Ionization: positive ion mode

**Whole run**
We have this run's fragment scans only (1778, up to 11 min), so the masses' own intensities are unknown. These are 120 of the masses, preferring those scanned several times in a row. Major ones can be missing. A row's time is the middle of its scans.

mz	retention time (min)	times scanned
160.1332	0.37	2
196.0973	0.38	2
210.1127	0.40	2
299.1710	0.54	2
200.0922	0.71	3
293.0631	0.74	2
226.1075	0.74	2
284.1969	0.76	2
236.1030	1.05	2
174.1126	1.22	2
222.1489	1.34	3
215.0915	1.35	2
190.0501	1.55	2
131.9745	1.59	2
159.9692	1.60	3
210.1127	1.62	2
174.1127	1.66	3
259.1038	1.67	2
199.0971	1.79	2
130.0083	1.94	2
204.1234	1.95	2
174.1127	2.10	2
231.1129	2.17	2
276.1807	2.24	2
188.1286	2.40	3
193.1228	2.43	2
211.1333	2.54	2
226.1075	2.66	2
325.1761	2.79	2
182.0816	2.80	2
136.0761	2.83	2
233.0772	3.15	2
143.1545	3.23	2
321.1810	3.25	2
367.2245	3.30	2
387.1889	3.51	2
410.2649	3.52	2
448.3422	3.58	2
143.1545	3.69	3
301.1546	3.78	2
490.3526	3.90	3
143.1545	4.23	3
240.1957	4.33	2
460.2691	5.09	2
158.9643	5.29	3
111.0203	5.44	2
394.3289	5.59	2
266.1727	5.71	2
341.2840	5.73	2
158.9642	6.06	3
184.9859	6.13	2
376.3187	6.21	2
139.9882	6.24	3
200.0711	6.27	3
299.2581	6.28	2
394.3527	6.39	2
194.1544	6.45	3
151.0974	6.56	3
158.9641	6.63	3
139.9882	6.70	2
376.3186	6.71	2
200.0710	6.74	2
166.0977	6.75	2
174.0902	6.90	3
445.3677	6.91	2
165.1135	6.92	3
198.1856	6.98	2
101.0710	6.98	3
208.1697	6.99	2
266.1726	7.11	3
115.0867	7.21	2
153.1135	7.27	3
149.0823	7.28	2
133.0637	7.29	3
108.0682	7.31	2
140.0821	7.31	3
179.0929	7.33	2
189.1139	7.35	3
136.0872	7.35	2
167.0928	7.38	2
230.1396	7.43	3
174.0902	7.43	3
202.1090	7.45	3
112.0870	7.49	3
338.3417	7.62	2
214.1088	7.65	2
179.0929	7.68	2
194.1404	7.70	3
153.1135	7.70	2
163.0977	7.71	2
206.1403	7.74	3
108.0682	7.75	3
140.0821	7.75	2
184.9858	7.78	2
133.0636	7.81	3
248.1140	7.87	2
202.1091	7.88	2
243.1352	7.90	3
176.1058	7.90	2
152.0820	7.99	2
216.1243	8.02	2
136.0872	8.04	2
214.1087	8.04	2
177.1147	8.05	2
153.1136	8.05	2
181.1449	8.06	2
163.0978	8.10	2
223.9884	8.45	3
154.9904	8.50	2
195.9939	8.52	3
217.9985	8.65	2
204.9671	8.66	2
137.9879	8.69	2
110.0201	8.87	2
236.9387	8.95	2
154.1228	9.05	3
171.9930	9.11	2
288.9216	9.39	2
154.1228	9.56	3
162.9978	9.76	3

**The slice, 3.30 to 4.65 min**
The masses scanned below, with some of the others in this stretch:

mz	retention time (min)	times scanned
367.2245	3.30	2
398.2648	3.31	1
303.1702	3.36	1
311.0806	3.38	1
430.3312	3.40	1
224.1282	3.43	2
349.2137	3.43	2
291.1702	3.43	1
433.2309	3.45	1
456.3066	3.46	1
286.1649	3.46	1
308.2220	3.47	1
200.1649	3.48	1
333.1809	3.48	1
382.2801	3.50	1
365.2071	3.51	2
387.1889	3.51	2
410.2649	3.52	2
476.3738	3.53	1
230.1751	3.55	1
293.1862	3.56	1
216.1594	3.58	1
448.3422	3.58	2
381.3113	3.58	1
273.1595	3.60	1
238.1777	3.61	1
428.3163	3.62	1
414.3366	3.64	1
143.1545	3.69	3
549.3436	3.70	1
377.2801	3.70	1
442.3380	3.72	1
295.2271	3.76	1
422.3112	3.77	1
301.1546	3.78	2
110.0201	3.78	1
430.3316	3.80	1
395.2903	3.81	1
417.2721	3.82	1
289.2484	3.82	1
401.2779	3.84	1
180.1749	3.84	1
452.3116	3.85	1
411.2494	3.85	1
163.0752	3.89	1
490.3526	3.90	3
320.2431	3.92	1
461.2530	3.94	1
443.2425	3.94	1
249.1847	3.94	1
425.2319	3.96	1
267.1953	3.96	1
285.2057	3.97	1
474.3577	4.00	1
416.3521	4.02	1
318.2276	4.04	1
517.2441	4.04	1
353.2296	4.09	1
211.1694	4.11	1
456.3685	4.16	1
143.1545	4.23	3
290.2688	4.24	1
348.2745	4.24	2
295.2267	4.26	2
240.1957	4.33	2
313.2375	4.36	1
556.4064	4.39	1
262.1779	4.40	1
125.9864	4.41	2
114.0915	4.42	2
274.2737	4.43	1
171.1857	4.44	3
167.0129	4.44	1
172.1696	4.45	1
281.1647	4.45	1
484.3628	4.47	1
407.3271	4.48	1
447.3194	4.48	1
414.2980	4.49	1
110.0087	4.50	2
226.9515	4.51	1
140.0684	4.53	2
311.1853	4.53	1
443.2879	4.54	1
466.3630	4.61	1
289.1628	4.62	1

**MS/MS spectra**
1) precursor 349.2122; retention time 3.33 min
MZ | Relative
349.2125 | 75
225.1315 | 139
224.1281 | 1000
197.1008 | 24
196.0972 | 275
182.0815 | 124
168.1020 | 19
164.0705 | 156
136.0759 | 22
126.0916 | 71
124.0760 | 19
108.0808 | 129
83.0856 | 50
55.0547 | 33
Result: Best ion formula, uncertain: C19H29N2O4+. Another ion of the same compound would help confirm this. (p = 0.68).
Annotated peaks: 349.2125 precursor | 224.1281 C12H18NO3+ | 196.0972 C10H14NO3+ | 182.0815 C9H12NO3+ | 164.0705 C9H10NO2+ | 126.0916 C7H12NO+ | 108.0808 C7H10N+ | 83.0856 C6H11+

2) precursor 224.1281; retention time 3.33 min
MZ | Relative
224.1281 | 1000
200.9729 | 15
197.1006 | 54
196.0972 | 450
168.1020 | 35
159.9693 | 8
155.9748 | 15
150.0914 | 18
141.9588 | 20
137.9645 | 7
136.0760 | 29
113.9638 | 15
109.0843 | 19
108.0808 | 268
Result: Best ion formula, uncertain: C12H18NO3+. (p = 0.62).
Annotated peaks: 224.1281 precursor | 196.0972 C10H14NO3+ (loss of C2H4) | 168.1020 C9H14NO2+ (loss of C3H4O) | 136.0760 C8H10NO+ (loss of C4H8O2) | 108.0808 C7H10N+

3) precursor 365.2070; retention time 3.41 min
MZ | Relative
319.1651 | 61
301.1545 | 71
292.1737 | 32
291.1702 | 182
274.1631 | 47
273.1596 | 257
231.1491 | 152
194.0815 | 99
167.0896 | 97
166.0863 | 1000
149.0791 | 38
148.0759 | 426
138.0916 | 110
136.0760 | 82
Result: Best ion formula, uncertain: C19H29N2O5+. (p = 0.75).
Annotated peaks: 319.1651 C17H23N2O4+ (loss of C2H6O) | 301.1545 C17H21N2O3+ | 291.1702 C16H23N2O3+ (loss of C3H6O2) | 273.1596 C16H21N2O2+ (loss of C3H8O3) | 231.1491 C14H19N2O+ | 194.0815 C10H12NO3+ | 166.0863 C9H12NO2+ | 148.0759 C9H10NO+ | 138.0916 C8H12NO+ | 136.0760 C8H10NO+

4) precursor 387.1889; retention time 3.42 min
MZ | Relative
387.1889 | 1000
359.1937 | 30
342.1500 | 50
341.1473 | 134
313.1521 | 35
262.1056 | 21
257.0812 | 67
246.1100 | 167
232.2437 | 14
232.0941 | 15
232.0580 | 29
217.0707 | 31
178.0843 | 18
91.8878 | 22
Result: Likely formula C19H28N2O5 ([M+Na]+, ion C19H28N2NaO5+). (p = 0.85).
Annotated peaks: 387.1889 precursor | 359.1937 C18H28N2NaO4+ (loss of CO) | 341.1473 C17H22N2NaO4+ (loss of C2H6O) | 313.1521 C16H22N2NaO3+ (loss of C3H6O2) | 262.1056 C12H17NNaO4+ | 246.1100 C12H17NNaO3+ | 232.0941 C11H15NNaO3+ | 232.0580 C10H11NNaO4+ | 217.0707 C10H12NNaO3+• | 178.0843 C8H13NNaO2+

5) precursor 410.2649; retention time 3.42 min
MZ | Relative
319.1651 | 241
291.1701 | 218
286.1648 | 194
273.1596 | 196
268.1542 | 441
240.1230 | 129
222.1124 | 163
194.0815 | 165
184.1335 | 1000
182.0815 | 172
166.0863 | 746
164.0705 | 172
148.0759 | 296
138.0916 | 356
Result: Best ion formula, uncertain: C21H36N3O5+. (p = 0.76).
Annotated peaks: 291.1701 C16H23N2O3+ | 286.1648 C14H24NO5+ | 268.1542 C14H22NO4+ | 240.1230 C12H18NO4+ | 222.1124 C12H16NO3+ | 194.0815 C10H12NO3+ | 184.1335 C10H18NO2+ | 182.0815 C9H12NO3+ | 166.0863 C9H12NO2+ | 164.0705 C9H10NO2+ | 148.0759 C9H10NO+ | 138.0916 C8H12NO+

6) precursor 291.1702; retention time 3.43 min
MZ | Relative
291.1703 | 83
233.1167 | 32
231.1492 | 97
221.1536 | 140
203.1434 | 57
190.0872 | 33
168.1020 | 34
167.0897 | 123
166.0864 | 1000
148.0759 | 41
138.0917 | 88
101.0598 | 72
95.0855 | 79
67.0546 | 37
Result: Best ion formula, uncertain: C16H23N2O3+. A better scan would help confirm this. (p = 0.74).
Annotated peaks: 291.1703 precursor | 231.1492 C14H19N2O+ (loss of C2H4O2) | 221.1536 C14H21O2+ (loss of C2H2N2O) | 203.1434 C14H19O+ (loss of C2H4N2O2) | 166.0864 C9H12NO2+ | 148.0759 C9H10NO+ | 138.0917 C8H12NO+ | 101.0598 C5H9O2+ | 95.0855 C7H11+

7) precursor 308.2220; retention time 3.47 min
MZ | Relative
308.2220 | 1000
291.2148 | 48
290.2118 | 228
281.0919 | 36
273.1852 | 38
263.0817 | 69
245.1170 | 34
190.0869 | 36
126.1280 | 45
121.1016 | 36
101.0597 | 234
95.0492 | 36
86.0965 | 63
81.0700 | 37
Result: Ion formula C18H30NO3+; adduct and structure open. (p = 0.98).
Annotated peaks: 308.2220 precursor | 290.2118 C18H28NO2+ (loss of H2O) | 273.1852 C18H25O2+ (loss of H2O + NH3) | 126.1280 C8H16N+ | 121.1016 C9H13+ | 101.0597 C5H9O2+ | 95.0492 C6H7O+ | 86.0965 C5H12N+ | 81.0700 C6H9+

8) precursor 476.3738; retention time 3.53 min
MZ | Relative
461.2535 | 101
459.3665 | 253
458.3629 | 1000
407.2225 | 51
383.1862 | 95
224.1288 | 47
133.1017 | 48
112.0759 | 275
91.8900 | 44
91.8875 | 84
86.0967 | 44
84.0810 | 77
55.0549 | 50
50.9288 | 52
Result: Ion formula C29H50NO4+; adduct and structure open. (p = 0.98).
Annotated peaks: 458.3629 C29H48NO3+ (loss of H2O) | 224.1288 C12H18NO3+ | 133.1017 C10H13+ | 112.0759 C6H10NO+ | 86.0967 C5H12N+ | 84.0810 C5H10N+ | 55.0549 C4H7+

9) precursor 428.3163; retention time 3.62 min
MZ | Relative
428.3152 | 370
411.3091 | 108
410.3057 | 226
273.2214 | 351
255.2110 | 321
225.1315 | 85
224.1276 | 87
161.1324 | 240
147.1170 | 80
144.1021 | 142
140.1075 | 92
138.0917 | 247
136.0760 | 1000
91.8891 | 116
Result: Ion formula C27H42NO3+; adduct and structure open. (p = 1.00). Likely class: Steroids and steroid derivatives.
Annotated peaks: 428.3152 precursor | 410.3057 C27H40NO2+ (loss of H2O) | 273.2214 C19H29O+ | 255.2110 C19H27+ | 224.1276 C12H18NO3+ | 161.1324 C12H17+ | 147.1170 C11H15+ | 144.1021 C7H14NO2+ | 140.1075 C8H14NO+ | 138.0917 C8H12NO+ | 136.0760 C8H10NO+

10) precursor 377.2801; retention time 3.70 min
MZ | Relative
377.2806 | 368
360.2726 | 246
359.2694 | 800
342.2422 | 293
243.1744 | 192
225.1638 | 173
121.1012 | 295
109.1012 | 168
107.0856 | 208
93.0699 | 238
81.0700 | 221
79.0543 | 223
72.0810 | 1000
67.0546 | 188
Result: Likely formula C22H36N2O3 ([M+H]+, ion C22H37N2O3+). (p = 0.91).
Annotated peaks: 377.2806 precursor | 359.2694 C22H35N2O2+ (loss of H2O) | 342.2422 C22H32NO2+ (loss of H2O + NH3) | 243.1744 C17H23O+ | 121.1012 C9H13+ | 109.1012 C8H13+ | 107.0856 C8H11+ | 93.0699 C7H9+ | 81.0700 C6H9+ | 79.0543 C6H7+ | 72.0810 C4H10N+ | 67.0546 C5H7+

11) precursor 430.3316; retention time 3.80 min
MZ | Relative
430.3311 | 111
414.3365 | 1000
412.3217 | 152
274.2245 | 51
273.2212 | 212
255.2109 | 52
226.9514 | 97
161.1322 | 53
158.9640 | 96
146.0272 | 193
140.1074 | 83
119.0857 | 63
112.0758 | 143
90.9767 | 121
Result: Best ion formula, uncertain: C27H44NO3+.

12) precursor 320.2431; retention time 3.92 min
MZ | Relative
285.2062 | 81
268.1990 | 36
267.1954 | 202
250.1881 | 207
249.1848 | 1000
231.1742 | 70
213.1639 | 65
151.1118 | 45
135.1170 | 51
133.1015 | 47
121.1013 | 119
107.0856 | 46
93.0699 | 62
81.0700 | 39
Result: Likely formula C16H30O5 ([M+NH4]+, ion C16H34NO5+). (p = 0.99).
Annotated peaks: 285.2062 C16H29O4+ (loss of H2O + NH3) | 267.1954 C16H27O3+ (loss of 2 H2O + NH3) | 249.1848 C16H25O2+ | 231.1742 C16H23O+ | 151.1118 C10H15O+ | 135.1170 C10H15+ | 133.1015 C10H13+ | 121.1013 C9H13+ | 107.0856 C8H11+ | 93.0699 C7H9+

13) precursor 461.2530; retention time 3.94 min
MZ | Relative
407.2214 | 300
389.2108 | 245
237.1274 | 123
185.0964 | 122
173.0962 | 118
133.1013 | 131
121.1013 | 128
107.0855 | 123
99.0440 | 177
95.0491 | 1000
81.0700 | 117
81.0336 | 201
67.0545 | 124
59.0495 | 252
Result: Likely formula C26H36O7 ([M+H]+, ion C26H37O7+). (p = 0.95).
Annotated peaks: 407.2214 C26H31O4+ (loss of 3 H2O) | 389.2108 C26H29O3+ | 237.1274 C17H17O+ | 185.0964 C13H13O+ | 173.0962 C12H13O+ | 133.1013 C10H13+ | 121.1013 C9H13+ | 107.0855 C8H11+ | 99.0440 C5H7O2+ | 95.0491 C6H7O+ | 81.0700 C6H9+ | 81.0336 C5H5O+ | 67.0545 C5H7+ | 59.0495 C3H7O+

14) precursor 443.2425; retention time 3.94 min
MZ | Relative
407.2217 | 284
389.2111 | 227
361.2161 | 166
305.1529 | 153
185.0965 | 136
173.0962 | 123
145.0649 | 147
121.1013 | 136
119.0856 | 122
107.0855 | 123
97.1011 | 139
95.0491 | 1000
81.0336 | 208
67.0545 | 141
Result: Appears at about the same time as scan 13, and together they fit one molecule, C26H36O7, as [M+H]+ there and [M+H-H2O]+ here. So this ion is probably C26H35O6+.
Annotated peaks: 407.2217 C26H31O4+ (loss of 2 H2O) | 389.2111 C26H29O3+ (loss of 3 H2O) | 361.2161 C25H29O2+ | 185.0965 C13H13O+ | 173.0962 C12H13O+ | 145.0649 C10H9O+ | 121.1013 C9H13+ | 119.0856 C9H11+ | 107.0855 C8H11+ | 97.1011 C7H13+ | 95.0491 C6H7O+ | 81.0336 C5H5O+ | 67.0545 C5H7+

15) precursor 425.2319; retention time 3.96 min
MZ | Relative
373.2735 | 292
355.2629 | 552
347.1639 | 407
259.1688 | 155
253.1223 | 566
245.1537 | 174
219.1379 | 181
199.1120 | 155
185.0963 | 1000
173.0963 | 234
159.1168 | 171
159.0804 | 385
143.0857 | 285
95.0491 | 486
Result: Ion formula C26H33O5+; adduct and structure open. (p = 0.96).
Annotated peaks: 347.1639 C23H23O3+ | 259.1688 C17H23O2+ | 253.1223 C17H17O2+ | 245.1537 C16H21O2+ | 219.1379 C14H19O2+ | 199.1120 C14H15O+ | 185.0963 C13H13O+ | 173.0963 C12H13O+ | 159.1168 C12H15+ | 159.0804 C11H11O+ | 143.0857 C11H11+ | 95.0491 C6H7O+

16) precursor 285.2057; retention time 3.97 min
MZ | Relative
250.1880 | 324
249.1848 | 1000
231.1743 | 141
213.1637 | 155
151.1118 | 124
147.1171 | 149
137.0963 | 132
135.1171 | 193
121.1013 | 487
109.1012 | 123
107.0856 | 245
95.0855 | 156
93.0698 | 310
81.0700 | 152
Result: Comes out with scan 12, and together they fit one molecule, C16H30O5, as [M+NH4]+ there and [M+H-H2O]+ here. The ion is then C16H29O4+.
Annotated peaks: 249.1848 C16H25O2+ (loss of 2 H2O) | 231.1743 C16H23O+ (loss of 3 H2O) | 213.1637 C16H21+ | 151.1118 C10H15O+ | 147.1171 C11H15+ | 137.0963 C9H13O+ | 135.1171 C10H15+ | 121.1013 C9H13+ | 109.1012 C8H13+ | 107.0856 C8H11+ | 95.0855 C7H11+ | 93.0698 C7H9+ | 81.0700 C6H9+

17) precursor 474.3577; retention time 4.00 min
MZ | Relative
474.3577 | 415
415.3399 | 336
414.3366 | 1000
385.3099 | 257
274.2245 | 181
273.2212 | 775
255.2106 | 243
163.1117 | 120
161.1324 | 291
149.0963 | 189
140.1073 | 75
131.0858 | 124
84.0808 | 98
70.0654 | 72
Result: Ion formula C29H48NO4+; adduct and structure open. (p = 0.99). Likely class: Steroids and steroid derivatives.
Annotated peaks: 474.3577 precursor | 414.3366 C27H44NO2+ (loss of C2H4O2) | 385.3099 C26H41O2+ (loss of C3H7NO2) | 273.2212 C19H29O+ | 255.2106 C19H27+ | 163.1117 C11H15O+ | 161.1324 C12H17+ | 149.0963 C10H13O+ | 140.1073 C8H14NO+ | 131.0858 C10H11+ | 84.0808 C5H10N+ | 70.0654 C4H8N+

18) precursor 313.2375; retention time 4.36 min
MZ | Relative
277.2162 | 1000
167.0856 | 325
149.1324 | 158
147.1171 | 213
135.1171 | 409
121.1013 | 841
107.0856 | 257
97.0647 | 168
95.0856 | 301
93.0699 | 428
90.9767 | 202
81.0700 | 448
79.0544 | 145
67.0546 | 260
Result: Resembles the [M+H-H2O]+ spectrum of FA 18:2;O3 (m/z 311.2217); the precursor differs by +H2. 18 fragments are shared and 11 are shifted. That gives C18H33O4+. The formula is firmer than the structure.
Annotated peaks: 277.2162 C18H29O2+ (loss of 2 H2O) | 149.1324 C11H17+ | 147.1171 C11H15+ | 135.1171 C10H15+ | 121.1013 C9H13+ | 107.0856 C8H11+ | 97.0647 C6H9O+ | 95.0856 C7H11+ | 93.0699 C7H9+ | 81.0700 C6H9+ | 79.0544 C6H7+ | 67.0546 C5H7+

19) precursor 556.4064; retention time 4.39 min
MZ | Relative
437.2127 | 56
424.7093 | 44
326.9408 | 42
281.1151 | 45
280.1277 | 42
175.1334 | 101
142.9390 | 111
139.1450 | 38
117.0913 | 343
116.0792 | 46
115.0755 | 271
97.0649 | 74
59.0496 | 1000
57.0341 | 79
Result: Likely formula C27H54O10 ([M+NH4]+, ion C27H58NO10+). (p = 0.93). Likely class: Organooxygen compounds.
Ranked candidates for C27H54O10 [M+NH4]+: CC(O)COC(C)COC(C)COC(C)COC(C)COC(C)COC(C)COC(C)COCC1CO1 (in silico) 0.11 | CC(CO)OCC(C)OCC(C)OCC(C)OCC(C)OCC(C)OCC(C)OCC(C)OCC1CO1 (in silico) 0.03 | not listed 0.86
Annotated peaks: 175.1334 C9H19O3+ | 117.0913 C6H13O2+ | 115.0755 C6H11O2+ | 97.0649 C6H9O+ | 59.0496 C3H7O+ | 57.0341 C3H5O+

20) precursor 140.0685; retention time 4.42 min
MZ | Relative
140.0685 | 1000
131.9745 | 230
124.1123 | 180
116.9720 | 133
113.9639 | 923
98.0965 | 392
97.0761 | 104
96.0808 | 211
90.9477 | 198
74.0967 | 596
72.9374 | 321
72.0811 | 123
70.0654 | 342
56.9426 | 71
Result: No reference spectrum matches. No formula scored well. Low-mass fragments fit 72.0811 C4H10N+, 70.0654 C4H8N+. Often a marker: 70.0654 (proline immonium); isomers are possible.

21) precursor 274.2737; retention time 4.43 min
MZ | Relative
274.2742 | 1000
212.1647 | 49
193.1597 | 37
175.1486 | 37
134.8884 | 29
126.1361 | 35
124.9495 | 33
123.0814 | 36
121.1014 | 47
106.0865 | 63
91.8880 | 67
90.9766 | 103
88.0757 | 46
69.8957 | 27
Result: Ion formula C16H36NO2+; adduct and structure open. A better scan would help confirm this.

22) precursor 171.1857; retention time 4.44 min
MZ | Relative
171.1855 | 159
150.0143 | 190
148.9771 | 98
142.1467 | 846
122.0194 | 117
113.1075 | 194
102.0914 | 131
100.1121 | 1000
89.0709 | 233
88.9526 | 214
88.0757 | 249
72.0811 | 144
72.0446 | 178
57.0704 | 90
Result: Likely formula C10H22N2 ([M+H]+, ion C10H23N2+). (p = 0.85).
Ranked candidates for C10H22N2 [M+H]+: N,N,N',N'-tetraethylethene-1,2-diamine, CCN(C=CN(CC)CC)CC 0.14 | not listed 0.86
Annotated peaks: 171.1855 precursor | 113.1075 C6H13N2+ (loss of C4H10) | 100.1121 C6H14N+ (loss of C4H9N) | 72.0811 C4H10N+ (loss of C6H13N) | 57.0704 C4H9+

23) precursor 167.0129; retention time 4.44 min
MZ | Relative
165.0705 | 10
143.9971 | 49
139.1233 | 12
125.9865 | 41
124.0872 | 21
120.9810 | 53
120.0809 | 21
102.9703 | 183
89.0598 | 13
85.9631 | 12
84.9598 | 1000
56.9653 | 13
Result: Reads as inorganic or metal-containing ion. (p = 0.80)

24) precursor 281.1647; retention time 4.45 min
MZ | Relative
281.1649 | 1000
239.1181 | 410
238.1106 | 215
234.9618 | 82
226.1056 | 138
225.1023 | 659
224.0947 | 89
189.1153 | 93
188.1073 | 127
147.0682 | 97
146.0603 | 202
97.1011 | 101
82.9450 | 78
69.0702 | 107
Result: Best ion formula, uncertain: C18H21N2O+. (p = 0.73).
Annotated peaks: 281.1649 precursor | 239.1181 C15H15N2O+ (loss of C3H6) | 238.1106 C15H14N2O+• | 225.1023 C14H13N2O+ (loss of C4H8) | 224.0947 C14H12N2O+• | 189.1153 C12H15NO+• | 188.1073 C12H14NO+ (loss of C6H7N) | 147.0682 C9H9NO+• | 146.0603 C9H8NO+ | 97.1011 C7H13+ | 69.0702 C5H9+

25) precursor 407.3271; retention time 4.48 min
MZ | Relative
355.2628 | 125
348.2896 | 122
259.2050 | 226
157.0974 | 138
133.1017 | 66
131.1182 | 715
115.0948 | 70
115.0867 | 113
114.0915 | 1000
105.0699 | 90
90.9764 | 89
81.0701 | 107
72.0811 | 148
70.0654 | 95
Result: Ion formula C24H43N2O3+; adduct and structure open. (p = 0.94).
Annotated peaks: 348.2896 C22H38NO2+ (loss of C2H5NO) | 259.2050 C18H27O+ | 157.0974 C7H13N2O2+ | 133.1017 C10H13+ | 131.1182 C6H15N2O+ | 115.0867 C5H11N2O+ | 114.0915 C6H12NO+ | 105.0699 C8H9+ | 81.0701 C6H9+ | 72.0811 C4H10N+ | 70.0654 C4H8N+

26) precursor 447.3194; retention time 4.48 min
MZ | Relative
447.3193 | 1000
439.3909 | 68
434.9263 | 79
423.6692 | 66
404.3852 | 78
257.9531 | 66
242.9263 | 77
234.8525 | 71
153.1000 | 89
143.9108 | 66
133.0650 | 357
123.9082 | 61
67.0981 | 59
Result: Best ion formula, uncertain: C24H44N2NaO4+. Another ion of the same compound would help confirm this.

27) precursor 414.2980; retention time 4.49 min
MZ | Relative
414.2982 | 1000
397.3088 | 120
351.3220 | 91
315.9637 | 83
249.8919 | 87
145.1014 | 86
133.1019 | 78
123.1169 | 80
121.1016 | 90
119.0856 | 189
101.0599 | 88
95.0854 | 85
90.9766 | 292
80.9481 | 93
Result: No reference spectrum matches. No formula scored well. Low-mass fragments fit 145.1014 C11H13+, 123.1169 C9H15+, 121.1016 C9H13+, 119.0856 C9H11+, 101.0599 C5H9O2+, 95.0854 C7H11+.

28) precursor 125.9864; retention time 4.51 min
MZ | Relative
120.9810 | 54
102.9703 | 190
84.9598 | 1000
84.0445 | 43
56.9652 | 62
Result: Likely calcium adduct ion: CaC3H4NO2+. (p = 0.65)

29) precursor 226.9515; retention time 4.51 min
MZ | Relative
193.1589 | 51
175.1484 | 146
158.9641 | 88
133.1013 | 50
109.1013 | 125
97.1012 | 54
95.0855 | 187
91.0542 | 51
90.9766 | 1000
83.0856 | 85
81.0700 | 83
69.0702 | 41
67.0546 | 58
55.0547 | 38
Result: Reads as salt cluster ion. (p = 0.95)

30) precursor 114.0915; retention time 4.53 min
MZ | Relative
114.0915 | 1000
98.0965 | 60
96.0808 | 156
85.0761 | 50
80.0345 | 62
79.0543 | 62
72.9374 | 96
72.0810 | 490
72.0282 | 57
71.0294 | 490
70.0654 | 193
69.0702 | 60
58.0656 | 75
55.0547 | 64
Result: Likely formula C6H11NO ([M+H]+, ion C6H12NO+). (p = 0.86).
Ranked candidates for C6H11NO [M+H]+: 3-iminohexan-2-one, CCCC(=N)C(C)=O 0.08 | 2-Acetylpyrrolidine, CC(=O)C1CCCN1 0.05 | 5-iminohexan-2-one, CC(=N)CCC(C)=O 0.03 | not listed 0.84
Annotated peaks: 114.0915 precursor | 96.0808 C6H10N+ (loss of H2O) | 79.0543 C6H7+ (loss of H2O + NH3) | 72.0810 C4H10N+ (loss of C2H2O) | 70.0654 C4H8N+ (loss of C2H4O) | 69.0702 C5H9+ (loss of CH3NO) | 58.0656 C3H8N+ (loss of C3H4O) | 55.0547 C4H7+ (loss of C2H5NO)

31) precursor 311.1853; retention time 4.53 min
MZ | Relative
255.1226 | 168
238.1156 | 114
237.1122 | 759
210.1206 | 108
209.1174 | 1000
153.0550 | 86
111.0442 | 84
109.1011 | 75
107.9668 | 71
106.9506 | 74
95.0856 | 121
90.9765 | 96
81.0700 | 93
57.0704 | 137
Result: Likely formula C17H26O5 ([M+H]+, ion C17H27O5+). (p = 0.77).
Annotated peaks: 255.1226 C13H19O5+ (loss of C4H8) | 237.1122 C13H17O4+ (loss of C4H10O) | 209.1174 C12H17O3+ | 153.0550 C8H9O3+ | 111.0442 C6H7O2+ | 109.1011 C8H13+ | 95.0856 C7H11+ | 81.0700 C6H9+ | 57.0704 C4H9+

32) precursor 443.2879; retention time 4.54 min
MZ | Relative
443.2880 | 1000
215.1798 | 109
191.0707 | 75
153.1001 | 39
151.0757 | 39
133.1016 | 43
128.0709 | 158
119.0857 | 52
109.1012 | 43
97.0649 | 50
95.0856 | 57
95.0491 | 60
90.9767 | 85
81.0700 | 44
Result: Best ion formula, uncertain: C24H40N2NaO4+. Another ion of the same compound would help confirm this. (p = 0.83).
Annotated peaks: 443.2880 precursor | 215.1798 C16H23+ | 191.0707 C11H11O3+ | 153.1001 C6H14N2NaO+ | 151.0757 C9H11O2+ | 133.1016 C10H13+ | 128.0709 C6H10NO2+ | 119.0857 C9H11+ | 109.1012 C8H13+ | 97.0649 C6H9O+ | 95.0856 C7H11+ | 95.0491 C6H7O+ | 81.0700 C6H9+

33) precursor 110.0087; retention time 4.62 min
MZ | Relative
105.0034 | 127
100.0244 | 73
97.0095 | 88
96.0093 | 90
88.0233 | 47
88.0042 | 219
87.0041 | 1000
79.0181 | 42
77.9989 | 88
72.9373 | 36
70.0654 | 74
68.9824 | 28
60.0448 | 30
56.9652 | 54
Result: Likely magnesium adduct ion: MgC3H4NO2+. (p = 0.94)

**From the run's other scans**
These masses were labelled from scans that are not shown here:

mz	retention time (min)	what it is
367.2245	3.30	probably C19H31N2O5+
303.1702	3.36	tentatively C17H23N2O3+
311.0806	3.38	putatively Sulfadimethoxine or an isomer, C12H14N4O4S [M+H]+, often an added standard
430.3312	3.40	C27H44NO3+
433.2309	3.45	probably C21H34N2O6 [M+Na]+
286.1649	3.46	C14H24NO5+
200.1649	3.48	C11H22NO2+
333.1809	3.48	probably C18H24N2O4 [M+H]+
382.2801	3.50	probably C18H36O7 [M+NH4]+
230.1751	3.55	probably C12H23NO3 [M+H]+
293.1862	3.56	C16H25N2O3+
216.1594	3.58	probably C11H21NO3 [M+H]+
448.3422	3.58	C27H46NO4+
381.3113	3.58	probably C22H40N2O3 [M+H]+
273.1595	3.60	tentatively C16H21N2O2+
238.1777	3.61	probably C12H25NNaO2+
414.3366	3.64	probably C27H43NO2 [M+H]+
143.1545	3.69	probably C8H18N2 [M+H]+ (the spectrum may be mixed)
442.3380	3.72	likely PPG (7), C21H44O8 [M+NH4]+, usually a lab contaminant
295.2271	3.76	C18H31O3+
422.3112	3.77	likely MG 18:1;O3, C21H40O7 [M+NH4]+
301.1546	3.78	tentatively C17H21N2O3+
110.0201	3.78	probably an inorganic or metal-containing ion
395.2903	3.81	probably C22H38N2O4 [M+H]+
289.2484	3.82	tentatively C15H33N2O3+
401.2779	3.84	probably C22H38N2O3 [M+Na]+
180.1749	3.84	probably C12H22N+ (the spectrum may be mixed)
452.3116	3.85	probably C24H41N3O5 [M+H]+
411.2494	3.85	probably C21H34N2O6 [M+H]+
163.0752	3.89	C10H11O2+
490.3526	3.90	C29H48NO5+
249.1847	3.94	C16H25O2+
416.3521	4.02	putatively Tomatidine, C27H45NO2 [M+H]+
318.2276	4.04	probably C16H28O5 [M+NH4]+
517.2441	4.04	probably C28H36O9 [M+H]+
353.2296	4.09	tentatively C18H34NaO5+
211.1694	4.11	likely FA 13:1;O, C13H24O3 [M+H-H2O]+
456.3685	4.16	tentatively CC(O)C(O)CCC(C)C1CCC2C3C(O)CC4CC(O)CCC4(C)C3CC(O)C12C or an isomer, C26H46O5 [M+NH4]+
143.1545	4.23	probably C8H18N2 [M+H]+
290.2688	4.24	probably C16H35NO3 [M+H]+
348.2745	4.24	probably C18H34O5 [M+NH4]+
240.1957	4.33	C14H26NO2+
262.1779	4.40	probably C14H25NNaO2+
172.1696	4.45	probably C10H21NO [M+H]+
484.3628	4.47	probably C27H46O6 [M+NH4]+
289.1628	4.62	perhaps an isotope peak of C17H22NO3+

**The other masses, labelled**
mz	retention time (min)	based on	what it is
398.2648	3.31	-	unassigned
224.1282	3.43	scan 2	tentatively C12H18NO3+
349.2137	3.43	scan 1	tentatively C19H29N2O4+
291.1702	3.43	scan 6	tentatively C16H23N2O3+
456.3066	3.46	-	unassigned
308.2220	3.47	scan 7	C18H30NO3+
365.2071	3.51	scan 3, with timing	probably [M+H]+ of the molecule that gives 387.1889 (C19H28N2O5)
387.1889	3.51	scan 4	probably C19H28N2O5 [M+Na]+
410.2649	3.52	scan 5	tentatively C21H36N3O5+
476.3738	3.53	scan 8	C29H50NO4+
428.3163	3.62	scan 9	C27H42NO3+
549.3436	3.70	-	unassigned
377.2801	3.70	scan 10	probably C22H36N2O3 [M+H]+
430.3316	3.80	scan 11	tentatively C27H44NO3+
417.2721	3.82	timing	probably [M+Na]+ of the molecule that gives 395.2903 (C22H38N2O4)
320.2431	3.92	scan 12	probably C16H30O5 [M+NH4]+
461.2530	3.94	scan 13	probably C26H36O7 [M+H]+
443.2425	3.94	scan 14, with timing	probably [M+H-H2O]+ of the molecule that gives 461.2530 (C26H36O7)
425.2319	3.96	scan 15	C26H33O5+
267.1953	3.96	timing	probably [M+H-2H2O]+ of the molecule that gives 320.2431 (C16H30O5)
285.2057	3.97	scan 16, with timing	probably [M+H-H2O]+ of the molecule that gives 320.2431 (C16H30O5)
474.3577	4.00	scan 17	C29H48NO4+
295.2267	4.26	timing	probably [M+H-2H2O]+ of the molecule that gives 348.2745 (C18H34O5)
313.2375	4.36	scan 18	C18H33O4+
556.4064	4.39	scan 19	probably C27H54O10 [M+NH4]+
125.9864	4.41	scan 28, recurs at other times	probably a calcium adduct ion (perhaps background, or a peak's tail)
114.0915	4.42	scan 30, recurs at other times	probably C6H11NO [M+H]+ (perhaps background, or a peak's tail)
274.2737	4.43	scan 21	probably C16H36NO2+
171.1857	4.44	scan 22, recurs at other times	probably C10H22N2 [M+H]+ (perhaps background, or a peak's tail)
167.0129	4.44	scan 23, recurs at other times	probably an inorganic or metal-containing ion (perhaps background, or a peak's tail)
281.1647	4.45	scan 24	tentatively C18H21N2O+
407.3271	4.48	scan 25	C24H43N2O3+
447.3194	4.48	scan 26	tentatively C24H44N2NaO4+
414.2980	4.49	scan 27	unassigned
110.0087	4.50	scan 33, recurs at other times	probably a magnesium adduct ion (perhaps background, or a peak's tail)
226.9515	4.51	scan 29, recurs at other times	probably a salt cluster ion (perhaps background, or a peak's tail)
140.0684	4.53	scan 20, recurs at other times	unassigned (perhaps background, or a peak's tail)
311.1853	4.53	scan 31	probably C17H26O5 [M+H]+
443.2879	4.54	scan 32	tentatively C24H40N2NaO4+
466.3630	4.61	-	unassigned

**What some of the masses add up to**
- At 3.51 min, 2 masses probably come from one molecule, C19H28N2O5: 387.1889 [M+Na]+ and 365.2071 [M+H]+.
- At 3.81 min, 2 masses probably come from one molecule, C22H38N2O4: 395.2903 [M+H]+ and 417.2721 [M+Na]+.
- At 3.92 min, 3 masses probably come from one molecule, C16H30O5: 320.2431 [M+NH4]+, 285.2057 [M+H-H2O]+ and 267.1953 [M+H-2H2O]+.
- At 3.94 min, 2 masses probably come from one molecule, C26H36O7: 461.2530 [M+H]+ and 443.2425 [M+H-H2O]+.
- At 4.24 min, 2 masses probably come from one molecule, C18H34O5: 348.2745 [M+NH4]+ and 295.2267 [M+H-2H2O]+.